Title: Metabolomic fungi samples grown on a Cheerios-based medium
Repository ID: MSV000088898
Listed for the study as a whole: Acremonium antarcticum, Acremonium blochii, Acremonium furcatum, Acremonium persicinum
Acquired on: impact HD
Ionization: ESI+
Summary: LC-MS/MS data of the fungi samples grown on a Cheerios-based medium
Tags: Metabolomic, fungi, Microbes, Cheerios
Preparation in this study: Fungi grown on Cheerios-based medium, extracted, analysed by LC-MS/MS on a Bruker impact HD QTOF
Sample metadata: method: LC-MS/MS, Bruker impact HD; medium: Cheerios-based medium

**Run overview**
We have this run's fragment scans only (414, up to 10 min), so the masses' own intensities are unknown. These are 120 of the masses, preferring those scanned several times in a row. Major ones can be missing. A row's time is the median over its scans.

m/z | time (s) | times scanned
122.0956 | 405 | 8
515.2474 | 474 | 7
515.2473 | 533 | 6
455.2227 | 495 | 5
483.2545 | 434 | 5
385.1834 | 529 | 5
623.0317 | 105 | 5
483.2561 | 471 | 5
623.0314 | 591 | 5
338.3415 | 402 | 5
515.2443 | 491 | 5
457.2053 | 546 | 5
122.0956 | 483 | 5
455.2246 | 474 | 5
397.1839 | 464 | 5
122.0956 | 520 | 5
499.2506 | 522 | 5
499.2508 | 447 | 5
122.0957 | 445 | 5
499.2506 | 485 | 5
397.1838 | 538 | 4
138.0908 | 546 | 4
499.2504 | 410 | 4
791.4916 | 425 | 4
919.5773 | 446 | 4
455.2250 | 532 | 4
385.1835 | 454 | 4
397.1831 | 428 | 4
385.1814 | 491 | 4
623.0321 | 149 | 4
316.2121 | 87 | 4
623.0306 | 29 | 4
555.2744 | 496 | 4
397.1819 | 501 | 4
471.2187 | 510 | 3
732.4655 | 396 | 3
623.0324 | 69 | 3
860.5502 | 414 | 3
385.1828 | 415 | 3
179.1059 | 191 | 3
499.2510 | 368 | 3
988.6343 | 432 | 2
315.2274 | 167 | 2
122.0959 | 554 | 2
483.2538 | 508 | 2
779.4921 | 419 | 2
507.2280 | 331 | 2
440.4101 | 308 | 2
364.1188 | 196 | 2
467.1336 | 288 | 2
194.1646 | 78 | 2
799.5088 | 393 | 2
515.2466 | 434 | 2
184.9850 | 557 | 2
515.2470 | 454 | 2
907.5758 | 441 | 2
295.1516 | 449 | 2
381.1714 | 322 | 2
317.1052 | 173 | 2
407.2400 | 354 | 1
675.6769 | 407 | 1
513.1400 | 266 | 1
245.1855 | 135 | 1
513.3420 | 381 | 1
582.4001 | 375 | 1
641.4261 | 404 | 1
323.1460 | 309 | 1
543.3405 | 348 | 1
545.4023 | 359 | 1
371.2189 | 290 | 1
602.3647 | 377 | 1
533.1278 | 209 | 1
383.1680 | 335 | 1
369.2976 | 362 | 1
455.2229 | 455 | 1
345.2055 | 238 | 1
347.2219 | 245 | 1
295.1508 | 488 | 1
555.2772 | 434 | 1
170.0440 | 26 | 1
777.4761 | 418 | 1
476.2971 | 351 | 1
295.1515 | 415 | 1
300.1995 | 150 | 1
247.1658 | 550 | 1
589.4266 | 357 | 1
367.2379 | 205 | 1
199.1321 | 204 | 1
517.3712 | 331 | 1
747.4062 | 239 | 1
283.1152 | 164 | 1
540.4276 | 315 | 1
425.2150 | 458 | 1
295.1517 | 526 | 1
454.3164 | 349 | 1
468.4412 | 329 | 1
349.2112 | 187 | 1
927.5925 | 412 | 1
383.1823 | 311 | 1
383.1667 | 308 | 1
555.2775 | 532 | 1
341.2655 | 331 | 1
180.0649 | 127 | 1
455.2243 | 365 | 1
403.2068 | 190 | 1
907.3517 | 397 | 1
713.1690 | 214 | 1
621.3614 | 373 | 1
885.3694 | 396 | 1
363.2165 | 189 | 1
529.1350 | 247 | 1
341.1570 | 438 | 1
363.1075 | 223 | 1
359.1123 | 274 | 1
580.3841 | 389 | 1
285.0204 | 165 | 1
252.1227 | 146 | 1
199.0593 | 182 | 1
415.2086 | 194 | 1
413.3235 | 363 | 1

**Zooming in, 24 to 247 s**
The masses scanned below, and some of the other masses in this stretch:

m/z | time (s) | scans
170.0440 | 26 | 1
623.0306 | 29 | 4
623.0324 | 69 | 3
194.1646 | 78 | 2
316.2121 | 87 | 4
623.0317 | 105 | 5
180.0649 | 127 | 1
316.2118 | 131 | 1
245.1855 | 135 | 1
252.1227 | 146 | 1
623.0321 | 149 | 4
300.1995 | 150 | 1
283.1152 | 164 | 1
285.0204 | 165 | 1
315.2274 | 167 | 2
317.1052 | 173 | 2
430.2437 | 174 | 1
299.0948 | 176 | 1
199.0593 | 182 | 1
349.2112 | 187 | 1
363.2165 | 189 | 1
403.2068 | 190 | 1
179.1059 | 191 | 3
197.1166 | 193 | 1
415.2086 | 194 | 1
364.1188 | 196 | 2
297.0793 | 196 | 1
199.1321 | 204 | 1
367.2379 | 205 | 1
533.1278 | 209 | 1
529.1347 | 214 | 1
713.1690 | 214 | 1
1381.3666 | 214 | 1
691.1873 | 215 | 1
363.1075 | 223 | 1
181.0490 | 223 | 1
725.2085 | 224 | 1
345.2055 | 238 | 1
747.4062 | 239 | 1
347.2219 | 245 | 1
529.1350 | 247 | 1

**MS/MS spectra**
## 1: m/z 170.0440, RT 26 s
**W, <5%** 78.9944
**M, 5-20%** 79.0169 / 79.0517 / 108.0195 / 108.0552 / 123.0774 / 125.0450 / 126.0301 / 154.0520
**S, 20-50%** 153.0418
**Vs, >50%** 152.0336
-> C7H8NO4+; most likely C7H7NO4 as [M+H]+. No structure assigned. Estimated probability 0.77.
Annotated peaks: m/z 79.0169 C5H3O+ loss of C2H5NO3; m/z 152.0336 C7H6NO3+ loss of H2O

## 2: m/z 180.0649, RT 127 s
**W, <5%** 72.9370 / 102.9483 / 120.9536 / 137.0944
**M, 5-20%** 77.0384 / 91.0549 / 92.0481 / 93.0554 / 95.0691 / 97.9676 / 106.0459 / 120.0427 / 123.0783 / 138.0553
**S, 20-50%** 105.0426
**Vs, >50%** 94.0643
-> [M+H]+ of C9H9NO3. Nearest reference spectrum 4-Acetamidobenzoic acid, CC(=O)Nc1ccc(C(=O)O)cc1; the fit is partial, so an isomer is as likely. Class: Benzene and substituted derivatives.
Annotated peaks: m/z 77.0384 C6H5+; m/z 92.0481 C6H6N+ loss of C3H4O3; m/z 94.0643 C6H8N+ loss of C3H2O3; m/z 138.0553 C7H8NO2+ loss of C2H2O

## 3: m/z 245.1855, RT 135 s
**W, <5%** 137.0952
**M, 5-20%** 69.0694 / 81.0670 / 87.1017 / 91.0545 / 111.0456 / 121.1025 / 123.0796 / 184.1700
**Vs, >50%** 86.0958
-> C12H25N2O3+; most likely C12H24N2O3 as [M+H]+. No structure assigned. Estimated probability 0.96. Class: Carboxylic acids and derivatives.
Annotated peaks: m/z 69.0694 C5H9+; m/z 86.0958 C5H12N+; m/z 91.0545 C7H7+; m/z 137.0952 C9H13O+; m/z 184.1700 C11H22NO+ loss of CH3NO2
Ranked candidates for C12H24N2O3 [M+H]+: Isoleucylisoleucine, CCC(C)C(N)C(=O)NC(C(=O)O)C(C)CC: 0.06; Leucylleucine, CC(C)CC(N)C(=O)NC(CC(C)C)C(=O)O: 0.05; H-Leu-Ile-OH, CCC(C)C(NC(=O)C(N)CC(C)C)C(=O)O: 0.05; H-Ile-Leu-OH, CCC(C)C(N)C(=O)NC(CC(C)C)C(=O)O: 0.04; not listed: 0.80

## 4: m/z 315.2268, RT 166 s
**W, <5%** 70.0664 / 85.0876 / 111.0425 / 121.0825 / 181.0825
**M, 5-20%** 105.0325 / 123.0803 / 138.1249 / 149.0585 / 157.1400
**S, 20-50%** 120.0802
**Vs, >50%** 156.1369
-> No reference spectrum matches. Formula candidates: C16H31N2O4+ 0.26.

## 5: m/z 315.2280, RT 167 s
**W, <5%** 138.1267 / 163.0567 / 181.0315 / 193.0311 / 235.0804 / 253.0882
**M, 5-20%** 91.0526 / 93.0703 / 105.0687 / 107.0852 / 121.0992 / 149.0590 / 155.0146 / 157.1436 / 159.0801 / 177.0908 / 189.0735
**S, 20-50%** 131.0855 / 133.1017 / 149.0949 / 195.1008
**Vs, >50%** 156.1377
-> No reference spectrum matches. Formula candidates: C16H31N2O4+ 0.27. By mass alone: 133.1017 C10H13+, 107.0852 C8H11+, 93.0703 C7H9+.

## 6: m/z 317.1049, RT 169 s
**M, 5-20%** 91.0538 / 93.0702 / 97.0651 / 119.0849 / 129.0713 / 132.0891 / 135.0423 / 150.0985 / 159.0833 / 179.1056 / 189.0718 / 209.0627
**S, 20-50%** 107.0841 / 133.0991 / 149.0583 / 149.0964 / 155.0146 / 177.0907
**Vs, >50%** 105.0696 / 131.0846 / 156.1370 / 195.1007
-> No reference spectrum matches. Formula: undetermined. By mass alone: 149.0964 C10H13O+, 119.0849 C9H11+, 105.0696 C8H9+, 93.0702 C7H9+, 91.0538 C7H7+.

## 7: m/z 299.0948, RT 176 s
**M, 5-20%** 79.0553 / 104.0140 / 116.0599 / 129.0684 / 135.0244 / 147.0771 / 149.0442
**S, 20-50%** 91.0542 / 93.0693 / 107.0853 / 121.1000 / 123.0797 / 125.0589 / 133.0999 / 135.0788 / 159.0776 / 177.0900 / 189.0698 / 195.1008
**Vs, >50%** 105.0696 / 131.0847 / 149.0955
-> Tentative composition C14H19O5S+. Estimated probability 0.80.
Annotated peaks: m/z 79.0553 C6H7+; m/z 91.0542 C7H7+; m/z 93.0693 C7H9+; m/z 105.0696 C8H9+; m/z 107.0853 C8H11+; m/z 121.1000 C9H13+; m/z 125.0589 C7H9O2+; m/z 129.0684 C10H9+; m/z 131.0847 C10H11+; m/z 133.0999 C10H13+; m/z 135.0788 C9H11O+; m/z 149.0442 C5H9O5+; m/z 149.0955 C10H13O+; m/z 177.0900 C11H13O2+

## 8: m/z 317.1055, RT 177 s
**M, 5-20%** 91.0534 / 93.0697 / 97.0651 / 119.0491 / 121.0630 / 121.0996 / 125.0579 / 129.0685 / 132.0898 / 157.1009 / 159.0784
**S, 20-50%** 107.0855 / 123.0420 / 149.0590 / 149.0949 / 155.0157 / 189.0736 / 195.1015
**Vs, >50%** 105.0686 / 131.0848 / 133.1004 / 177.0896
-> Tentative composition C14H21O6S+. Another ion of the same compound would help confirm this. Estimated probability 0.76.
Annotated peaks: m/z 91.0534 C7H7+; m/z 93.0697 C7H9+; m/z 97.0651 C6H9O+; m/z 105.0686 C8H9+; m/z 107.0855 C8H11+; m/z 119.0491 C8H7O+; m/z 121.0996 C9H13+; m/z 129.0685 C10H9+; m/z 131.0848 C10H11+; m/z 133.1004 C10H13+; m/z 149.0590 C9H9O2+; m/z 149.0949 C10H13O+; m/z 155.0157 C7H7O2S+; m/z 157.1009 C12H13+; m/z 177.0896 C11H13O2+; m/z 189.0736 C12H13S+

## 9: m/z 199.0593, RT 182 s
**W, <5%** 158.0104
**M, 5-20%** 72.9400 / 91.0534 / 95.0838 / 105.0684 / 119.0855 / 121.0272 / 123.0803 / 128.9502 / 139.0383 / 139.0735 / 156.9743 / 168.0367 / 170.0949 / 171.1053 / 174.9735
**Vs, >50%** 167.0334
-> C9H11O5+; most likely C9H10O5 as [M+H]+. No structure assigned. Estimated probability 0.85.
Annotated peaks: m/z 91.0534 C7H7+; m/z 121.0272 C7H5O2+ loss of C2H6O3; m/z 139.0383 C7H7O3+ loss of C2H4O2; m/z 167.0334 C8H7O4+ loss of CH4O

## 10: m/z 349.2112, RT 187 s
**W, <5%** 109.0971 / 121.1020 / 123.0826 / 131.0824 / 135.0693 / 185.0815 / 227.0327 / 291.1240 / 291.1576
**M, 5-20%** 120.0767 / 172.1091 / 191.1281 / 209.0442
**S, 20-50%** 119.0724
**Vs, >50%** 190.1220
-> C19H29N2O4+; most likely C19H28N2O4 as [M+H]+. No structure assigned. Estimated probability 0.95. Class: Carboxylic acids and derivatives.
Annotated peaks: m/z 131.0824 C5H11N2O2+; m/z 190.1220 C12H16NO+; m/z 291.1576 C17H23O4+ loss of C2H6N2
Ranked candidates for C19H28N2O4 [M+H]+: CC(=O)C(C)NC(Cc1ccccc1)C(=O)NC(CC(C)C)C(=O)O (in silico): 0.13; not listed: 0.87

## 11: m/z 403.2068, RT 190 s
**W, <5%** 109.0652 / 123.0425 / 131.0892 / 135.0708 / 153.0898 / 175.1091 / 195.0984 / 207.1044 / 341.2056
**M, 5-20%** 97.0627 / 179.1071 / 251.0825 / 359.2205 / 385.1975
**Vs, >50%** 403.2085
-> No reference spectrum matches. Formula candidates: C21H32NaO6+ 0.13. Mass differences fit H2O to 385.1975.

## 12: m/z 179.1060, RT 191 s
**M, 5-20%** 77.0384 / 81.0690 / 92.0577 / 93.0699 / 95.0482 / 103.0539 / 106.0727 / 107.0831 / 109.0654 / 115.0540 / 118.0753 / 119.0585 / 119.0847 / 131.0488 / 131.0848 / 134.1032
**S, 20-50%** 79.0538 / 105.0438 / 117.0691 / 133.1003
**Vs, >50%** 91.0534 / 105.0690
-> The ion is C11H15O2+. Estimated probability 1.00.
Annotated peaks: m/z 77.0384 C6H5+; m/z 79.0538 C6H7+; m/z 81.0690 C6H9+ loss of C5H6O2; m/z 91.0534 C7H7+ loss of C4H8O2; m/z 93.0699 C7H9+ loss of C4H6O2; m/z 95.0482 C6H7O+ loss of C5H8O; m/z 103.0539 C8H7+ loss of C3H8O2; m/z 105.0690 C8H9+ loss of C3H6O2; m/z 109.0654 C7H9O+ loss of C4H6O; m/z 115.0540 C9H7+; m/z 117.0691 C9H9+ loss of C2H6O2; m/z 119.0847 C9H11+ loss of C2H4O2; m/z 131.0488 C9H7O+; m/z 131.0848 C10H11+ loss of CH4O2; m/z 133.1003 C10H13+ loss of CH2O2

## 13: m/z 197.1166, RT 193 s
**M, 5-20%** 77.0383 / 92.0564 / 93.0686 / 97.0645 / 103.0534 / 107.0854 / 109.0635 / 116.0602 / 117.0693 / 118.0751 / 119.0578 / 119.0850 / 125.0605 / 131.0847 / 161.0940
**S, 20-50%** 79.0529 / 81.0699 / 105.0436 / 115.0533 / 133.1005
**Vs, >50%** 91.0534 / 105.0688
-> Tentative: Loliolide (C11H16O3, [M+H]+), CC1(C)CC(O)CC2(C)OC(=O)C=C12, or a close isomer. (Benzofurans).
Annotated peaks: m/z 77.0383 C6H5+; m/z 79.0529 C6H7+; m/z 81.0699 C6H9+; m/z 91.0534 C7H7+; m/z 93.0686 C7H9+; m/z 103.0534 C8H7+; m/z 105.0688 C8H9+ loss of C3H8O3; m/z 107.0854 C8H11+ loss of C3H6O3; m/z 109.0635 C7H9O+ loss of C4H8O2; m/z 115.0533 C9H7+; m/z 117.0693 C9H9+; m/z 119.0850 C9H11+ loss of C2H6O3; m/z 131.0847 C10H11+; m/z 133.1005 C10H13+ loss of CH2O2 + H2O

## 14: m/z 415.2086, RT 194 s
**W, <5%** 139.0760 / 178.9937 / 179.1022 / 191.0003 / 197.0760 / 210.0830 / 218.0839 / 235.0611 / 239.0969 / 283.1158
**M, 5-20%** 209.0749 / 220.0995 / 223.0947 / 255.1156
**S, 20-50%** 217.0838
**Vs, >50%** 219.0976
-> Appears at about the same time as scan 13, and the two masses fit one molecule, C11H16O3, as [M+H]+ there and [2M+Na]+ here. The ion is then C22H32NaO6+.
Annotated peaks: m/z 139.0760 C8H11O2+; m/z 178.9937 C6H4NaO5+; m/z 219.0976 C11H16NaO3+; m/z 235.0611 C12H11O5+

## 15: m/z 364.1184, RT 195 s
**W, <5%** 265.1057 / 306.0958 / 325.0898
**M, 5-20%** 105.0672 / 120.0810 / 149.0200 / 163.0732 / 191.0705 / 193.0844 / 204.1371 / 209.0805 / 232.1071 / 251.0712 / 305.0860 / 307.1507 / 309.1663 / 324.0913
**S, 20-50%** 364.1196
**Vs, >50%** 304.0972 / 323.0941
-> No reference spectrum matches. Formula candidates: C16H23NNaO5S+ 0.12; C12H23NNaO10+ 0.09. Mass differences fit C2H4O2 to 304.0972. By mass alone: 120.0810 C8H10N+.

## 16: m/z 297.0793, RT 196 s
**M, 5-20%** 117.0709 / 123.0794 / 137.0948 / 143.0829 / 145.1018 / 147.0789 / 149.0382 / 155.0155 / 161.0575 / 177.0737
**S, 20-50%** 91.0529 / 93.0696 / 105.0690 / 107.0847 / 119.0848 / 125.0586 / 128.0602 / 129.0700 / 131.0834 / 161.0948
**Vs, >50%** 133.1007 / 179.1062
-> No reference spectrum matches. Formula candidates: C14H17O5S+ 0.41. By mass alone: 145.1018 C11H13+, 133.1007 C10H13+, 129.0700 C10H9+, 93.0696 C7H9+.

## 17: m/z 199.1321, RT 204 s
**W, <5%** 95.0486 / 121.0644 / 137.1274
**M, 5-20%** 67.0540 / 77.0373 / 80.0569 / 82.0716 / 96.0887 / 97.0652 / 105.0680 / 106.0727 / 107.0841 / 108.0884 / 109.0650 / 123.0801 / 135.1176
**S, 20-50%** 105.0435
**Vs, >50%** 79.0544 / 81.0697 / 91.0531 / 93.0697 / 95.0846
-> The ion is C11H19O3+. Estimated probability 0.99.
Annotated peaks: m/z 67.0540 C5H7+; m/z 77.0373 C6H5+; m/z 79.0544 C6H7+; m/z 81.0697 C6H9+; m/z 91.0531 C7H7+; m/z 93.0697 C7H9+; m/z 95.0486 C6H7O+; m/z 95.0846 C7H11+; m/z 97.0652 C6H9O+; m/z 107.0841 C8H11+ loss of C3H8O3; m/z 109.0650 C7H9O+ loss of C4H10O2; m/z 121.0644 C8H9O+; m/z 135.1176 C10H15+ loss of CH2O2 + H2O

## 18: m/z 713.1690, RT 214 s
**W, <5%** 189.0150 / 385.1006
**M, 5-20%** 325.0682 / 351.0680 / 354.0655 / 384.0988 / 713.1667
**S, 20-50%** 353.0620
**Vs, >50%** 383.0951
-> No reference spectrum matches. Formula candidates: C32H34NaO17+ 0.19.

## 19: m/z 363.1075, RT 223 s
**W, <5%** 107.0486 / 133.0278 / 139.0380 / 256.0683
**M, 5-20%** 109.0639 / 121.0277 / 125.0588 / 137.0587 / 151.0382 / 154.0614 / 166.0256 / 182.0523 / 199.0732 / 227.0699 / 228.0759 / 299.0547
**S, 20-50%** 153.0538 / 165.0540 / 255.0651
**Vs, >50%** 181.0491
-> C18H19O8+; most likely C18H18O8 as [M+H]+. No structure assigned. Estimated probability 0.93.
Annotated peaks: m/z 107.0486 C7H7O+; m/z 109.0639 C7H9O+; m/z 121.0277 C7H5O2+; m/z 125.0588 C7H9O2+; m/z 133.0278 C8H5O2+; m/z 139.0380 C7H7O3+; m/z 151.0382 C8H7O3+; m/z 153.0538 C8H9O3+; m/z 165.0540 C9H9O3+; m/z 181.0491 C9H9O4+; m/z 199.0732 C13H11O2+; m/z 227.0699 C14H11O3+; m/z 255.0651 C15H11O4+; m/z 299.0547 C16H11O6+

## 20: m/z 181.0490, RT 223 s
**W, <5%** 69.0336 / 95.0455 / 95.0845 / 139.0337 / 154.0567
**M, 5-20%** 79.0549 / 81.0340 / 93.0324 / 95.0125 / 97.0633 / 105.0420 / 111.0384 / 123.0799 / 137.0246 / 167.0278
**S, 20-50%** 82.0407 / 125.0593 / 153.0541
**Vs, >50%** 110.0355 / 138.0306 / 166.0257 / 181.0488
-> The ion is C9H9O4+. Estimated probability 0.99.
Annotated peaks: m/z 69.0336 C4H5O+; m/z 79.0549 C6H7+; m/z 81.0340 C5H5O+; m/z 93.0324 C6H5O+ loss of C3H4O3; m/z 95.0125 C5H3O2+ loss of C4H6O2; m/z 97.0633 C6H9O+ loss of C3O3; m/z 125.0593 C7H9O2+ loss of C2O2; m/z 153.0541 C8H9O3+ loss of CO; m/z 181.0488 C9H9O4+ precursor

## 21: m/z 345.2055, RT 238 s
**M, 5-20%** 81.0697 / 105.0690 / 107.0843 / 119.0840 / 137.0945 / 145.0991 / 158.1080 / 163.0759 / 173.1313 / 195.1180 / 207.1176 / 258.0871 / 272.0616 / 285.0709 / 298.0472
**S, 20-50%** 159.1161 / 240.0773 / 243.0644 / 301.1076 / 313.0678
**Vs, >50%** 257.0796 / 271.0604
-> Tentative composition C21H29O4+. Much of the strong signal is not assigned to this ion.

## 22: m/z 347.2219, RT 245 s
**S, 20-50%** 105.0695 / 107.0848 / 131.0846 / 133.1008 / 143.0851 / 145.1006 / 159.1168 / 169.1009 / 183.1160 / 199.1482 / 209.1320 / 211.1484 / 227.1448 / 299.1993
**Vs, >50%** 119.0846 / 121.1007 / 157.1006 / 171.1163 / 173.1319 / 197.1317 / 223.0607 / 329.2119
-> The ion is C21H31O4+. Estimated probability 0.99.
Annotated peaks: m/z 105.0695 C8H9+; m/z 107.0848 C8H11+; m/z 119.0846 C9H11+; m/z 121.1007 C9H13+; m/z 131.0846 C10H11+; m/z 133.1008 C10H13+; m/z 143.0851 C11H11+; m/z 145.1006 C11H13+; m/z 157.1006 C12H13+; m/z 159.1168 C12H15+; m/z 169.1009 C13H13+; m/z 171.1163 C13H15+; m/z 173.1319 C13H17+; m/z 183.1160 C14H15+; m/z 197.1317 C15H17+; m/z 199.1482 C15H19+; m/z 211.1484 C16H19+; m/z 299.1993 C20H27O2+ loss of CH4O2; m/z 329.2119 C21H29O3+ loss of H2O
Ranked candidates for C21H30O4 [M+H]+: CC1OC(=O)C23CCC4C(CC=C5CC(O)CCC54C)C2(O)CCC13: 0.06; CC(C)C1=CC2CC3(C=O)C4CCC(C)C4CC2(CCO)C13C(=O)O: 0.06; Carneic acid G, CC(=CCO)C1C(C)=CC2CC(O)CC(C)C2C1C=CC=CC(=O)O: 0.03; Carneic acid I, CC(=CCO)C1C(C)=CC2CCC(O)C(C)C2C1C=CC=CC(=O)O: 0.03; not listed: 0.82

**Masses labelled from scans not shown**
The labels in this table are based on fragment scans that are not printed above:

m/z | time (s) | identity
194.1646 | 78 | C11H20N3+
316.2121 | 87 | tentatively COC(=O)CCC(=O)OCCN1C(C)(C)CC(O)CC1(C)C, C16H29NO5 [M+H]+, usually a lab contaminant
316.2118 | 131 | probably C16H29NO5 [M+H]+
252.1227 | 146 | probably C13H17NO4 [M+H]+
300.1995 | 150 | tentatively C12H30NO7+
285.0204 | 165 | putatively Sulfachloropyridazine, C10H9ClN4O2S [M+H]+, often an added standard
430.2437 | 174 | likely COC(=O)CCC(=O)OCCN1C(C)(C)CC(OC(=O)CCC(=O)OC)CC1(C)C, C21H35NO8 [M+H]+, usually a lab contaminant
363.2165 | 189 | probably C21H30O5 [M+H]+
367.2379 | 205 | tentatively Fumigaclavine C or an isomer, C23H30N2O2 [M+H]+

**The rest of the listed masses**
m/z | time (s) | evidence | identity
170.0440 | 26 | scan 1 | probably C7H7NO4 [M+H]+
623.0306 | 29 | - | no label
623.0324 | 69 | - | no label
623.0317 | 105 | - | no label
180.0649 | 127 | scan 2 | tentatively 4-Acetamidobenzoic acid or an isomer, C9H9NO3 [M+H]+
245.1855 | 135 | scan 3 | probably C12H24N2O3 [M+H]+
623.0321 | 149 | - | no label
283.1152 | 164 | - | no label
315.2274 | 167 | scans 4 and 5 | no label
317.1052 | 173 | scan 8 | tentatively C14H21O6S+
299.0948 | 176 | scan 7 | tentatively C14H19O5S+
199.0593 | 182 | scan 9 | probably C9H10O5 [M+H]+
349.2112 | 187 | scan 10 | probably C19H28N2O4 [M+H]+
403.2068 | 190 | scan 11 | no label
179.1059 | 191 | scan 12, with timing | probably [M+H-H2O]+ of the molecule that gives 197.1166 (tentatively Loliolide or an isomer)
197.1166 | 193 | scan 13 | tentatively Loliolide or an isomer, C11H16O3 [M+H]+
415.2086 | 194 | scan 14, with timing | probably [2M+Na]+ of the molecule that gives 197.1166 (tentatively Loliolide or an isomer)
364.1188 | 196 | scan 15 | no label
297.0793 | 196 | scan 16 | no label
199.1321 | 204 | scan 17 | C11H19O3+
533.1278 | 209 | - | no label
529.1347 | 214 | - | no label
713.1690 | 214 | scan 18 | no label
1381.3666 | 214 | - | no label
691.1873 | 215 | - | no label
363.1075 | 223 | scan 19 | probably C18H18O8 [M+H]+
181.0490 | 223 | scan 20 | C9H9O4+
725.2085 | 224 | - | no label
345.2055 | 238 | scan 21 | tentatively C21H29O4+ (the spectrum may be mixed)
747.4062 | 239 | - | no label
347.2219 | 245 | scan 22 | C21H31O4+
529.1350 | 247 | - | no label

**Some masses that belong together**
- At 193 s, 3 masses probably come from one molecule, tentatively Loliolide or an isomer (C11H16O3): 197.1166 [M+H]+, 179.1059 [M+H-H2O]+ and 415.2086 [2M+Na]+.